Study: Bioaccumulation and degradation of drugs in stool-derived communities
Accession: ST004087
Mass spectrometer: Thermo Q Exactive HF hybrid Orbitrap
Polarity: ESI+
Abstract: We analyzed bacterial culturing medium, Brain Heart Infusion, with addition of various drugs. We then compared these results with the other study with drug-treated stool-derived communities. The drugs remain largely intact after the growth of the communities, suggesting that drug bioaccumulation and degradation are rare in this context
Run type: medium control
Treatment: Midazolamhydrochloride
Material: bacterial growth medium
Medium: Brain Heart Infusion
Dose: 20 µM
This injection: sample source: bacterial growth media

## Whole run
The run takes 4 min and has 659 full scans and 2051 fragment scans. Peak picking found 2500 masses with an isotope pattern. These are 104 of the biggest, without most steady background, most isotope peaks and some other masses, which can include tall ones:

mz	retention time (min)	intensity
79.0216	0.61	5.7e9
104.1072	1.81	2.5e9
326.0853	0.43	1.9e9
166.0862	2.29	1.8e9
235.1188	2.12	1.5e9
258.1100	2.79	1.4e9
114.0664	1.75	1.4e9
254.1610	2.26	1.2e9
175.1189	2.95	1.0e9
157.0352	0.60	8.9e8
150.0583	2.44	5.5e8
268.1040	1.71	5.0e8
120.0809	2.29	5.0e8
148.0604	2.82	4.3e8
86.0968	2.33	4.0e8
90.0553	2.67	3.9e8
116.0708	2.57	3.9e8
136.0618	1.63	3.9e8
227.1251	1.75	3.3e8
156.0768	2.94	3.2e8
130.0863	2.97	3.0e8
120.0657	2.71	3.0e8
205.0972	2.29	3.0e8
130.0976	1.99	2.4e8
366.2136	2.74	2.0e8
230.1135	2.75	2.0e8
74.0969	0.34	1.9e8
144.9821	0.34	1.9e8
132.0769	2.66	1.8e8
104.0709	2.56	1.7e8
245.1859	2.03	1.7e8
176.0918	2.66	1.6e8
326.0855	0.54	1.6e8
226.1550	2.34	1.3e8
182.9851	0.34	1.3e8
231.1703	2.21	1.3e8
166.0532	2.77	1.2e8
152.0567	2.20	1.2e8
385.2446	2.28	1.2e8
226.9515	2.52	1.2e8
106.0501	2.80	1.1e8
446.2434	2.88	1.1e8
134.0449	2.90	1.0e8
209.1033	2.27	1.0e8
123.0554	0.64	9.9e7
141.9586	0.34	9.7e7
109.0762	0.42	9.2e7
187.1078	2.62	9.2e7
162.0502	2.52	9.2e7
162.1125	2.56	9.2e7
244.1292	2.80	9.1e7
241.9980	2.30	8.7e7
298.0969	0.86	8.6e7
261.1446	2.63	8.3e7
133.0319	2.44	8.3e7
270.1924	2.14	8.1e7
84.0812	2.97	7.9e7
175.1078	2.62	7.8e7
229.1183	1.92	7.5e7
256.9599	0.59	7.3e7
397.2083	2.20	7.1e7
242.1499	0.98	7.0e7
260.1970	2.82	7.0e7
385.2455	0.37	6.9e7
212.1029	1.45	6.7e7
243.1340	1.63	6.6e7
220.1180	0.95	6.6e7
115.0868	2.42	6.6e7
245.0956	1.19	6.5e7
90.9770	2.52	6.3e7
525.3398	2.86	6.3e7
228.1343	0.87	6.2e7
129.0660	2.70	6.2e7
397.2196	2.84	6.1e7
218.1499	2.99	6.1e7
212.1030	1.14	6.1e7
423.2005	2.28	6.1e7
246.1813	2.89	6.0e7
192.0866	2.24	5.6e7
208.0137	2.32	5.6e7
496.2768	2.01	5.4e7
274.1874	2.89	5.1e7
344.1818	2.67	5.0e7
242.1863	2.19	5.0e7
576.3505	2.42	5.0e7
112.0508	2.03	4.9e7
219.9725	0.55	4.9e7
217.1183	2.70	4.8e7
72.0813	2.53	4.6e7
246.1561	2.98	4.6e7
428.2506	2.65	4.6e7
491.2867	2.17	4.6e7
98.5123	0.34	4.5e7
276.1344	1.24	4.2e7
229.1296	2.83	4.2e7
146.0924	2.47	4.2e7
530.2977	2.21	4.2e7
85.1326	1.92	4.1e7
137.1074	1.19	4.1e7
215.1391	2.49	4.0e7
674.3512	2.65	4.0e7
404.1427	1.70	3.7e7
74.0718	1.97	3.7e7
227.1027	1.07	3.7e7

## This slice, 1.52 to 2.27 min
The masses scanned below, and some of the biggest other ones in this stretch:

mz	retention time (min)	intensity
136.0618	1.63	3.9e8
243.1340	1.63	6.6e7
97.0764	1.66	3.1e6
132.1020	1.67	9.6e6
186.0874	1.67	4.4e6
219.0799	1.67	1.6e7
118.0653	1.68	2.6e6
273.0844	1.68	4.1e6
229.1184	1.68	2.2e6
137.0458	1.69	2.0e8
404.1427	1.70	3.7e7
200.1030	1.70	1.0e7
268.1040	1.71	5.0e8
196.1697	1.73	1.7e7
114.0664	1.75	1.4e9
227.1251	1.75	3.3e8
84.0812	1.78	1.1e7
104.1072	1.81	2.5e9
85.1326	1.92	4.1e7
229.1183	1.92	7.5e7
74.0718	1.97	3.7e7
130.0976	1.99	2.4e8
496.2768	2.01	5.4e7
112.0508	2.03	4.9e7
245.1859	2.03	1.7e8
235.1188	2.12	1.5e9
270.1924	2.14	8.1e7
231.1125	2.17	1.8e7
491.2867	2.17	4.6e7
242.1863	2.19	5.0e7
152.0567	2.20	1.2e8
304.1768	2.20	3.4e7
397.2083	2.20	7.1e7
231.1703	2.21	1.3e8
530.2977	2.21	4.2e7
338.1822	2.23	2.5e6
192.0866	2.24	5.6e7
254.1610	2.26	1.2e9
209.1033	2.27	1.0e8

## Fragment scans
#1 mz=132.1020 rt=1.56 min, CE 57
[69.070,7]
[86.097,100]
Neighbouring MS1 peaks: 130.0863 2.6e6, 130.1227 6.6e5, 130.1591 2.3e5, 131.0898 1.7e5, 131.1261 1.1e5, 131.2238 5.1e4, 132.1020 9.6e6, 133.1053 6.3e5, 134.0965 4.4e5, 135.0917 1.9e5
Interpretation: Likely formula C6H13NO2 ([M+H]+, ion C6H14NO2+). Estimated probability 0.77.
Possible structures for C6H13NO2 [M+H]+ (probability):
  Leucine, CC(C)CC(N)C(=O)O, p=34%
  Isoleucine, CCC(C)C(N)C(=O)O, p=8%
  Norleucine, CCCCC(N)C(=O)O, p=4%
  not listed, p=54%
Peak formulas, by exact mass:
  86.097 = C5H12N+ (loss of CH2O2)
  69.070 = C5H9+ (loss of CH5NO2)

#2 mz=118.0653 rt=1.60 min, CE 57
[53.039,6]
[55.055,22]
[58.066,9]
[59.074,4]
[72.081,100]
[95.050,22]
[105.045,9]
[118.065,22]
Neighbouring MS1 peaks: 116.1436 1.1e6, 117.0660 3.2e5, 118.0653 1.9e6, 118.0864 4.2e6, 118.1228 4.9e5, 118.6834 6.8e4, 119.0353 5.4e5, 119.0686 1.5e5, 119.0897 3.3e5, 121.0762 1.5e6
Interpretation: Ion formula C8H8N+; adduct and structure open. May be an in-source fragment. Much of the strong signal is not assigned to this ion. The spectrum may be mixed.

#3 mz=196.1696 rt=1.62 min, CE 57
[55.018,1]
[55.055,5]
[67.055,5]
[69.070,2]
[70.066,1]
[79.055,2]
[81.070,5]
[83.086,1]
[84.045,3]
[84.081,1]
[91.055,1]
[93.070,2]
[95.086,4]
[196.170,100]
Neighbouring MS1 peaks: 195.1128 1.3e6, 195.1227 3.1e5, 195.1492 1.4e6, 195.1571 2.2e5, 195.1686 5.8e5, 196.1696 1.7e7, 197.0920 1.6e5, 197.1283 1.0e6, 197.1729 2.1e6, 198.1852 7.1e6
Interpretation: Likely formula C12H21NO ([M+H]+, ion C12H22NO+). Estimated probability 0.74.
Possible structures for C12H21NO [M+H]+ (probability):
  5-[(E)-oct-1-enyl]pyrrolidin-2-one, CCCCCCC=CC1CCC(=O)N1, p=16%
  not listed, p=84%
Peak formulas, by exact mass:
  196.170 = C12H22NO+ precursor
  95.086 = C7H11+
  93.070 = C7H9+
  91.055 = C7H7+
  84.081 = C5H10N+
  84.045 = C4H6NO+
  83.086 = C6H11+
  81.070 = C6H9+
  79.055 = C6H7+
  70.066 = C4H8N+
  69.070 = C5H9+
  67.055 = C5H7+
  55.055 = C4H7+
  55.018 = C3H3O+

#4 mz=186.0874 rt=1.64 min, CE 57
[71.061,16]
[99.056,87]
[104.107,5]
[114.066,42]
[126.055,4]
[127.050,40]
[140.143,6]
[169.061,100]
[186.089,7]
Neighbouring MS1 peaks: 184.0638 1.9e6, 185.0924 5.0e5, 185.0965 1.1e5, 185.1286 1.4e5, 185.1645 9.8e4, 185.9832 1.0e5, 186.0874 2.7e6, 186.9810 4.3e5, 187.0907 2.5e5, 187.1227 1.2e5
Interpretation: Ion formula C7H12N3O3+; adduct and structure open. Estimated probability 0.99.
Possible structures for C7H11N3O3 [M+H]+ (probability):
  2-(5-methyl-3,6-dioxopiperazin-2-yl)acetamide, CC1NC(=O)C(CC(N)=O)NC1=O, p=30%
  not listed, p=70%
Peak formulas, by exact mass:
  186.089 = C7H12N3O3+ precursor
  169.061 = C7H9N2O3+ (loss of NH3)
  127.050 = C5H7N2O2+ (loss of C2H5NO)
  126.055 = C6H8NO2+ (loss of CH4N2O)
  114.066 = C4H8N3O+ (loss of C3H4O2)
  99.056 = C4H7N2O+ (loss of C3H5NO2)
  71.061 = C3H7N2+

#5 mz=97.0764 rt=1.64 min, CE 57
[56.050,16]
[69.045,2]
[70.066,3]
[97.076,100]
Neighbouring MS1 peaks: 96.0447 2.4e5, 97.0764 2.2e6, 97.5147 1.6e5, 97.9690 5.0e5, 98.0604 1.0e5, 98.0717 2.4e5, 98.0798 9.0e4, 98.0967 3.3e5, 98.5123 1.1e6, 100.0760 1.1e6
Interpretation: Ion formula C5H9N2+; adduct and structure open. Estimated probability 1.00.
Peak formulas, by exact mass:
  97.076 = C5H9N2+ precursor
  70.066 = C4H8N+ (loss of HCN)
  69.045 = C3H5N2+ (loss of C2H4)
  56.050 = C3H6N+ (loss of C2H3N)

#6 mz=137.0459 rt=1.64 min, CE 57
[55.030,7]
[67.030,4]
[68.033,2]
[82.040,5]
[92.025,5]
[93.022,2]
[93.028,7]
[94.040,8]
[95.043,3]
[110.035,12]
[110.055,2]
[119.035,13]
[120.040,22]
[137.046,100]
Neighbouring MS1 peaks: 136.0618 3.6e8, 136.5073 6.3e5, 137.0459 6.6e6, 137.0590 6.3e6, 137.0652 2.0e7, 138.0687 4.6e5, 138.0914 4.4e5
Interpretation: Likely formula C5H4N4O ([M+H]+, ion C5H5N4O+). Estimated probability 0.86. The spectrum may be mixed.
Possible structures for C5H4N4O [M+H]+ (probability):
  Hypoxanthine, Oc1ncnc2nc[nH]c12, p=7%
  Allopurinol, Oc1ncnc2n[nH]cc12, p=6%
  not listed, p=87%
Peak formulas, by exact mass:
  137.046 = C5H5N4O+ precursor
  119.035 = C5H3N4+ (loss of H2O)
  110.035 = C4H4N3O+ (loss of HCN)
  94.040 = C4H4N3+ (loss of HNCO)
  92.025 = C4H2N3+ (loss of CH3NO)
  82.040 = C3H4N3+ (loss of C2HNO)
  67.030 = C3H3N2+ (loss of C2H2N2O)
  55.030 = C2H3N2+ (loss of C3H2N2O)

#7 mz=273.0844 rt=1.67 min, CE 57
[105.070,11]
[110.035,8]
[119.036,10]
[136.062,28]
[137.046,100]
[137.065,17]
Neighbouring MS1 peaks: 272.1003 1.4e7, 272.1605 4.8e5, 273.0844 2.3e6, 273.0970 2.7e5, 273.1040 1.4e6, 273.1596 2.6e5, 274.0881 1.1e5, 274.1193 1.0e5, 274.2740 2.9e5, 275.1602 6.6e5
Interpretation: Elutes with scan 6, and together they fit one molecule, C5H4N4O, as [M+H]+ there and [2M+H]+ here. That would make the ion C10H9N8O2+.
Peak formulas, by exact mass:
  137.046 = C5H5N4O+
  136.062 = C5H6N5+
  119.036 = C5H3N4+
  110.035 = C4H4N3O+

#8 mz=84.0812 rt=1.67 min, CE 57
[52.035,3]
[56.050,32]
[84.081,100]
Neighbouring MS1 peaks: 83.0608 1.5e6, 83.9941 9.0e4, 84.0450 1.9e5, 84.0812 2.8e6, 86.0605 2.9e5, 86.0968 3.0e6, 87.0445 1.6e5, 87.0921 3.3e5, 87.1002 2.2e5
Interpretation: Ion formula probably C5H10N+. Estimated probability 0.78.
Possible structures for C5H9N [M+H]+ (probability):
  2-Methylbutyronitrile, CCC(C)C#N, p=10%
  1-methyl-1-azaspiro[2.2]pentane, CN1CC12CC2, p=3%
  not listed, p=87%
Peak formulas, by exact mass:
  84.081 = C5H10N+ precursor
  56.050 = C3H6N+ (loss of C2H4)

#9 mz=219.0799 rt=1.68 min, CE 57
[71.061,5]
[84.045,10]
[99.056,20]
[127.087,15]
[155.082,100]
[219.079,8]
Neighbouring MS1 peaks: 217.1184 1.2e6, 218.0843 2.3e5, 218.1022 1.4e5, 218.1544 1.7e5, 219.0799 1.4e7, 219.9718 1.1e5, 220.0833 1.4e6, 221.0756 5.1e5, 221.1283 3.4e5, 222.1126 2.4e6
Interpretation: Likely formula C8H14N2O3S ([M+H]+, ion C8H15N2O3S+). Estimated probability 0.99.
Possible structures for C8H14N2O3S [M+H]+ (probability):
  CC1NC(=O)C(CC[S+](C)[O-])NC1=O (in silico), p=10%
  not listed, p=90%
Peak formulas, by exact mass:
  219.079 = C8H15N2O3S+ precursor
  155.082 = C7H11N2O2+ (loss of CH4OS)
  127.087 = C6H11N2O+ (loss of C2H4O2S)
  99.056 = C4H7N2O+
  84.045 = C4H6NO+
  71.061 = C3H7N2+

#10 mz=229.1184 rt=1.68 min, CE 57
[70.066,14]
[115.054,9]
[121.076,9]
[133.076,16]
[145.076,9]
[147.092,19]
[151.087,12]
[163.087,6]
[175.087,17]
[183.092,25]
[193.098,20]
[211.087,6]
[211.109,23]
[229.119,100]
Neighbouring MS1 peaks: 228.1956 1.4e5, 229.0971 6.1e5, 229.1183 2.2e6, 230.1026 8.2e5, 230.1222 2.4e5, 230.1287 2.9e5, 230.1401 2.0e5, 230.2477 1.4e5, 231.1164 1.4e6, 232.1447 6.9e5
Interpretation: Likely formula C10H16N2O4 ([M+H]+, ion C10H17N2O4+). Estimated probability 0.99.
Peak formulas, by exact mass:
  229.119 = C10H17N2O4+ precursor
  211.109 = C10H15N2O3+ (loss of H2O)
  193.098 = C10H13N2O2+ (loss of 2 H2O)
  175.087 = C10H11N2O+ (loss of 3 H2O)
  163.087 = C9H11N2O+
  151.087 = C8H11N2O+ (loss of C2H6O3)
  147.092 = C9H11N2+
  145.076 = C9H9N2+
  133.076 = C8H9N2+
  121.076 = C7H9N2+
  115.054 = C9H7+
  70.066 = C4H8N+

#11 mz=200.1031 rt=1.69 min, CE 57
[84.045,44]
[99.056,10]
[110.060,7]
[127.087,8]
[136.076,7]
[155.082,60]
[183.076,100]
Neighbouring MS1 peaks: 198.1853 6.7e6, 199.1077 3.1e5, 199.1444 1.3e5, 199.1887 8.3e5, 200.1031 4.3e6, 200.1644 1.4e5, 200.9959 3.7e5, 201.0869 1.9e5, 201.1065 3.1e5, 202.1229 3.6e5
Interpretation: Ion formula C8H14N3O3+; adduct and structure open. Estimated probability 0.99.
Possible structures for C8H13N3O3 [M+H]+ (probability):
  3-[(2S,5S)-5-methyl-3,6-dioxopiperazin-2-yl]propanamide, CC1NC(=O)C(CCC(N)=O)NC1=O, p=27%
  not listed, p=73%
Peak formulas, by exact mass:
  183.076 = C8H11N2O3+ (loss of NH3)
  155.082 = C7H11N2O2+ (loss of CH3NO)
  127.087 = C6H11N2O+ (loss of C2H3NO2)
  110.060 = C6H8NO+ (loss of C2H6N2O2)
  99.056 = C4H7N2O+
  84.045 = C4H6NO+

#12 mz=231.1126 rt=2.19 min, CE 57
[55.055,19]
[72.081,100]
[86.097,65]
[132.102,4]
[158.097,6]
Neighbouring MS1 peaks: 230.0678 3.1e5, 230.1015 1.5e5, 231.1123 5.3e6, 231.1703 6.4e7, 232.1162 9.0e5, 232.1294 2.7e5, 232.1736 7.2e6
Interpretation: [M+H]+ of C13H14N2O2, probably Tetrahydroharman-3-carboxylic acid, CC1NC(C(=O)O)Cc2c1[nH]c1ccccc21. Estimated probability 0.74. The spectrum may be mixed.
Possible structures for C13H14N2O2 [M+H]+ (probability):
  Tetrahydroharman-3-carboxylic acid, CC1NC(C(=O)O)Cc2c1[nH]c1ccccc21, p=74%
  CC1c2c([nH]c3ccccc23)CNC1C(=O)O, p=4%
  not listed, p=22%
Peak formulas, by exact mass:
  158.097 = C11H12N+ (loss of C2H3NO2)
  72.081 = C4H10N+
  55.055 = C4H7+

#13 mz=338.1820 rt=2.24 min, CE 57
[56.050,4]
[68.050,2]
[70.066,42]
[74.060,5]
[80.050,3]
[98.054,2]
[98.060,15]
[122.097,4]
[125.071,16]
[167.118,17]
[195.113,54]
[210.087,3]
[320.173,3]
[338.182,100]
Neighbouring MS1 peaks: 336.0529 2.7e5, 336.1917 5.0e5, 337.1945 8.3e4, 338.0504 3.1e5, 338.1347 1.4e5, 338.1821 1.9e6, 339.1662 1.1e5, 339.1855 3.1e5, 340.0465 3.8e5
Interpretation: Ion formula probably C15H24N5O4+. Estimated probability 0.59.
Peak formulas, by exact mass:
  338.182 = C15H24N5O4+ precursor
  320.173 = C15H22N5O3+ (loss of H2O)
  210.087 = C9H12N3O3+
  195.113 = C10H15N2O2+
  167.118 = C9H15N2O+
  125.071 = C6H9N2O+
  122.097 = C8H12N+
  98.060 = C5H8NO+
  80.050 = C5H6N+
  74.060 = C3H8NO+
  70.066 = C4H8N+
  68.050 = C4H6N+
  56.050 = C3H6N+

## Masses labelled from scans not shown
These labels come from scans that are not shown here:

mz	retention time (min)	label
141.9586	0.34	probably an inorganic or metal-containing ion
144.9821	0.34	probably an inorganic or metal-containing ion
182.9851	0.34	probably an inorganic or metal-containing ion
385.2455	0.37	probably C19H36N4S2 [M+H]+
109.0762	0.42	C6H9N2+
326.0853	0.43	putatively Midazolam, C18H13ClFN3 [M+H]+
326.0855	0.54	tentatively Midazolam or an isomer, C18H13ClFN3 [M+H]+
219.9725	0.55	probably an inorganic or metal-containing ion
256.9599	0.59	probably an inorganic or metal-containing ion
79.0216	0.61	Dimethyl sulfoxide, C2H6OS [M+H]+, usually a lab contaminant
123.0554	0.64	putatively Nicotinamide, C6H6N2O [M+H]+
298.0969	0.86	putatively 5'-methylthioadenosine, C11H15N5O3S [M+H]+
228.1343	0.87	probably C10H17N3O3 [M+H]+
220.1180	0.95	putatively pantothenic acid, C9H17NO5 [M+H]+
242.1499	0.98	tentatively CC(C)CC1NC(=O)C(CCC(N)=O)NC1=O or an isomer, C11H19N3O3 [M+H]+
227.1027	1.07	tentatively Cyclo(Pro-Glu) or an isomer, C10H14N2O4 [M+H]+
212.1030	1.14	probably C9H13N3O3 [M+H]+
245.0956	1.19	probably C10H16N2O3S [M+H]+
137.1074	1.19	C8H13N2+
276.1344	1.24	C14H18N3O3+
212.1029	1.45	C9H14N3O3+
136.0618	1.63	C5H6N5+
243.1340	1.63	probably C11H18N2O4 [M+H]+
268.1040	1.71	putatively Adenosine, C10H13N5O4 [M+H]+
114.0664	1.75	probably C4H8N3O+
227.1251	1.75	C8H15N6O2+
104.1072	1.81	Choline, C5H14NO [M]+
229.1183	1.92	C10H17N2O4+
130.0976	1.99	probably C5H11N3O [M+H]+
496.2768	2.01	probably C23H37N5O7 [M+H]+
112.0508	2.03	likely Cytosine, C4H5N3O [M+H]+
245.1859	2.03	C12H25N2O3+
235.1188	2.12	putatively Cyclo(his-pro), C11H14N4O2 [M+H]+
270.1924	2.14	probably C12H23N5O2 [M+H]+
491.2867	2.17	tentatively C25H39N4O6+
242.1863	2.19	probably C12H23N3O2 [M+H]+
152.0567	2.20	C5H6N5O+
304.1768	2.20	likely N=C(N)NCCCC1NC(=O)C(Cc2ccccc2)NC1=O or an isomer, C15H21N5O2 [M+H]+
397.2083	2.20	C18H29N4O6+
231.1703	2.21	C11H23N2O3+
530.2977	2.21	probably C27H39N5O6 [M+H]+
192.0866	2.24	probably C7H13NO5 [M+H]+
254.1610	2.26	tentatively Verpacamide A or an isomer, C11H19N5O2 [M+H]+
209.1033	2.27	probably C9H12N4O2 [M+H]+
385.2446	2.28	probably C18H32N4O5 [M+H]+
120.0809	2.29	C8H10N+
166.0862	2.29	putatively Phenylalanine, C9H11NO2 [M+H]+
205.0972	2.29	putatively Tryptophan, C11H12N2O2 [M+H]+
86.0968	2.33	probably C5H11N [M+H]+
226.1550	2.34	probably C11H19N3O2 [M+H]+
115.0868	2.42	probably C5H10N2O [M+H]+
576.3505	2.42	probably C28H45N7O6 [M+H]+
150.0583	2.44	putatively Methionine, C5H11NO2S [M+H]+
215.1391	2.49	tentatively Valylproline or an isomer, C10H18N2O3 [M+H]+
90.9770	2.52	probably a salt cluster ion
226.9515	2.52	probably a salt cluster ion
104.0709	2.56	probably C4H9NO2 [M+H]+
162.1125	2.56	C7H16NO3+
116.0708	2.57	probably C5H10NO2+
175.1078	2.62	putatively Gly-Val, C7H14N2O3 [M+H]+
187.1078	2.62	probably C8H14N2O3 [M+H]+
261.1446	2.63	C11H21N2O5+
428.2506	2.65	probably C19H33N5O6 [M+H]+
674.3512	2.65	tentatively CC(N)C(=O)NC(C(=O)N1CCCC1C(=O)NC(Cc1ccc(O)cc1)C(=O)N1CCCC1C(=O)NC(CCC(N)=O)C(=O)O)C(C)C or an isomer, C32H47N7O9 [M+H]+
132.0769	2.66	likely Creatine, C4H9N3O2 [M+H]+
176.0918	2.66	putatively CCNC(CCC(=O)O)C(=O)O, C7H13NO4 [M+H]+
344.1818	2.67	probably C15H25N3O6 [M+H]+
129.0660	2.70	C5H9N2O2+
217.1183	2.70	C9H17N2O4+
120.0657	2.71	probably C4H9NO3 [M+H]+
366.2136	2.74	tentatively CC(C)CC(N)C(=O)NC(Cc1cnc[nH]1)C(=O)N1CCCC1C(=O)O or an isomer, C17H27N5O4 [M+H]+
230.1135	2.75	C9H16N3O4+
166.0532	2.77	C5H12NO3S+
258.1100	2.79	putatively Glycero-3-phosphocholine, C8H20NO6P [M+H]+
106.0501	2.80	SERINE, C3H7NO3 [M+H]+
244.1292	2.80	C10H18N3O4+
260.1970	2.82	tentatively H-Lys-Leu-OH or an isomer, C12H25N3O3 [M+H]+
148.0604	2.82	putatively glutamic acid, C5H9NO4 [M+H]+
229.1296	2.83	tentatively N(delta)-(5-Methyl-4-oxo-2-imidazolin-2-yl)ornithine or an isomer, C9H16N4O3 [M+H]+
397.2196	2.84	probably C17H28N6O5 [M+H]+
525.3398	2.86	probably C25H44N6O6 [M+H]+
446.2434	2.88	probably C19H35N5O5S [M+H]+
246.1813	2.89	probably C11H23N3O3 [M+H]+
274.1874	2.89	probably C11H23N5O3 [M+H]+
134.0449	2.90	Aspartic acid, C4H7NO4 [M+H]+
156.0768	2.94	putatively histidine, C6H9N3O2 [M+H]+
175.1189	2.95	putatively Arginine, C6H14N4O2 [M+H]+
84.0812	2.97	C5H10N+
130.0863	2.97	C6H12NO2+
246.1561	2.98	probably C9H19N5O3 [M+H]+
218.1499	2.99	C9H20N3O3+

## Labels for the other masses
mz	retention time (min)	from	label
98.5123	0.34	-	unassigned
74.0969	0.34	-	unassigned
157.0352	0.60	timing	probably [2M+H]+ of the molecule that gives 79.0216 (Dimethyl sulfoxide), usually a lab contaminant
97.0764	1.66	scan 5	C5H9N2+
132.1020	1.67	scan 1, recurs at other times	probably C6H13NO2 [M+H]+ (perhaps background, or a peak's tail)
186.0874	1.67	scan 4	C7H12N3O3+
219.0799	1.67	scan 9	probably C8H14N2O3S [M+H]+
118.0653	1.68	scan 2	probably C8H8N+ (the spectrum may be mixed)
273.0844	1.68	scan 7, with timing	probably [2M+H]+ of the molecule that gives 137.0458 (C5H4N4O)
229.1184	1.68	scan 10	probably C10H16N2O4 [M+H]+
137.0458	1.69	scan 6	probably C5H4N4O [M+H]+ (the spectrum may be mixed)
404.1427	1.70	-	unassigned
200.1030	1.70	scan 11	C8H14N3O3+
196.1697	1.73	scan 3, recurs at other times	probably C12H21NO [M+H]+ (perhaps background, or a peak's tail)
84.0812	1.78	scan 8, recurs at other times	tentatively C5H10N+ (perhaps background, or a peak's tail)
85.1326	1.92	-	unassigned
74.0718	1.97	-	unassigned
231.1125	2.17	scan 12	likely Tetrahydroharman-3-carboxylic acid, C13H14N2O2 [M+H]+ (the spectrum may be mixed)
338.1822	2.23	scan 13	tentatively C15H24N5O4+
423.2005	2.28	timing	probably [M+K]+ of the molecule that gives 385.2446 (C18H32N4O5)
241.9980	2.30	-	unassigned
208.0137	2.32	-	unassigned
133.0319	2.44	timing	probably [M+H-NH3]+ of the molecule that gives 150.0583 (putatively Methionine)
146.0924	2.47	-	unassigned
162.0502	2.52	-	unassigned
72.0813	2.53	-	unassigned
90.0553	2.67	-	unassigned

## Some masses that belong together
- At 0.61 min, 2 masses probably come from one molecule, Dimethyl sulfoxide (C2H6OS), usually a lab contaminant: 79.0216 [M+H]+ and 157.0352 [2M+H]+.
- At 1.69 min, 2 masses probably come from one molecule, C5H4N4O: 137.0458 [M+H]+ and 273.0844 [2M+H]+.
- At 2.28 min, 2 masses probably come from one molecule, C18H32N4O5: 385.2446 [M+H]+ and 423.2005 [M+K]+.
- At 2.44 min, 2 masses probably come from one molecule, putatively Methionine (C5H11NO2S): 150.0583 [M+H]+ and 133.0319 [M+H-NH3]+.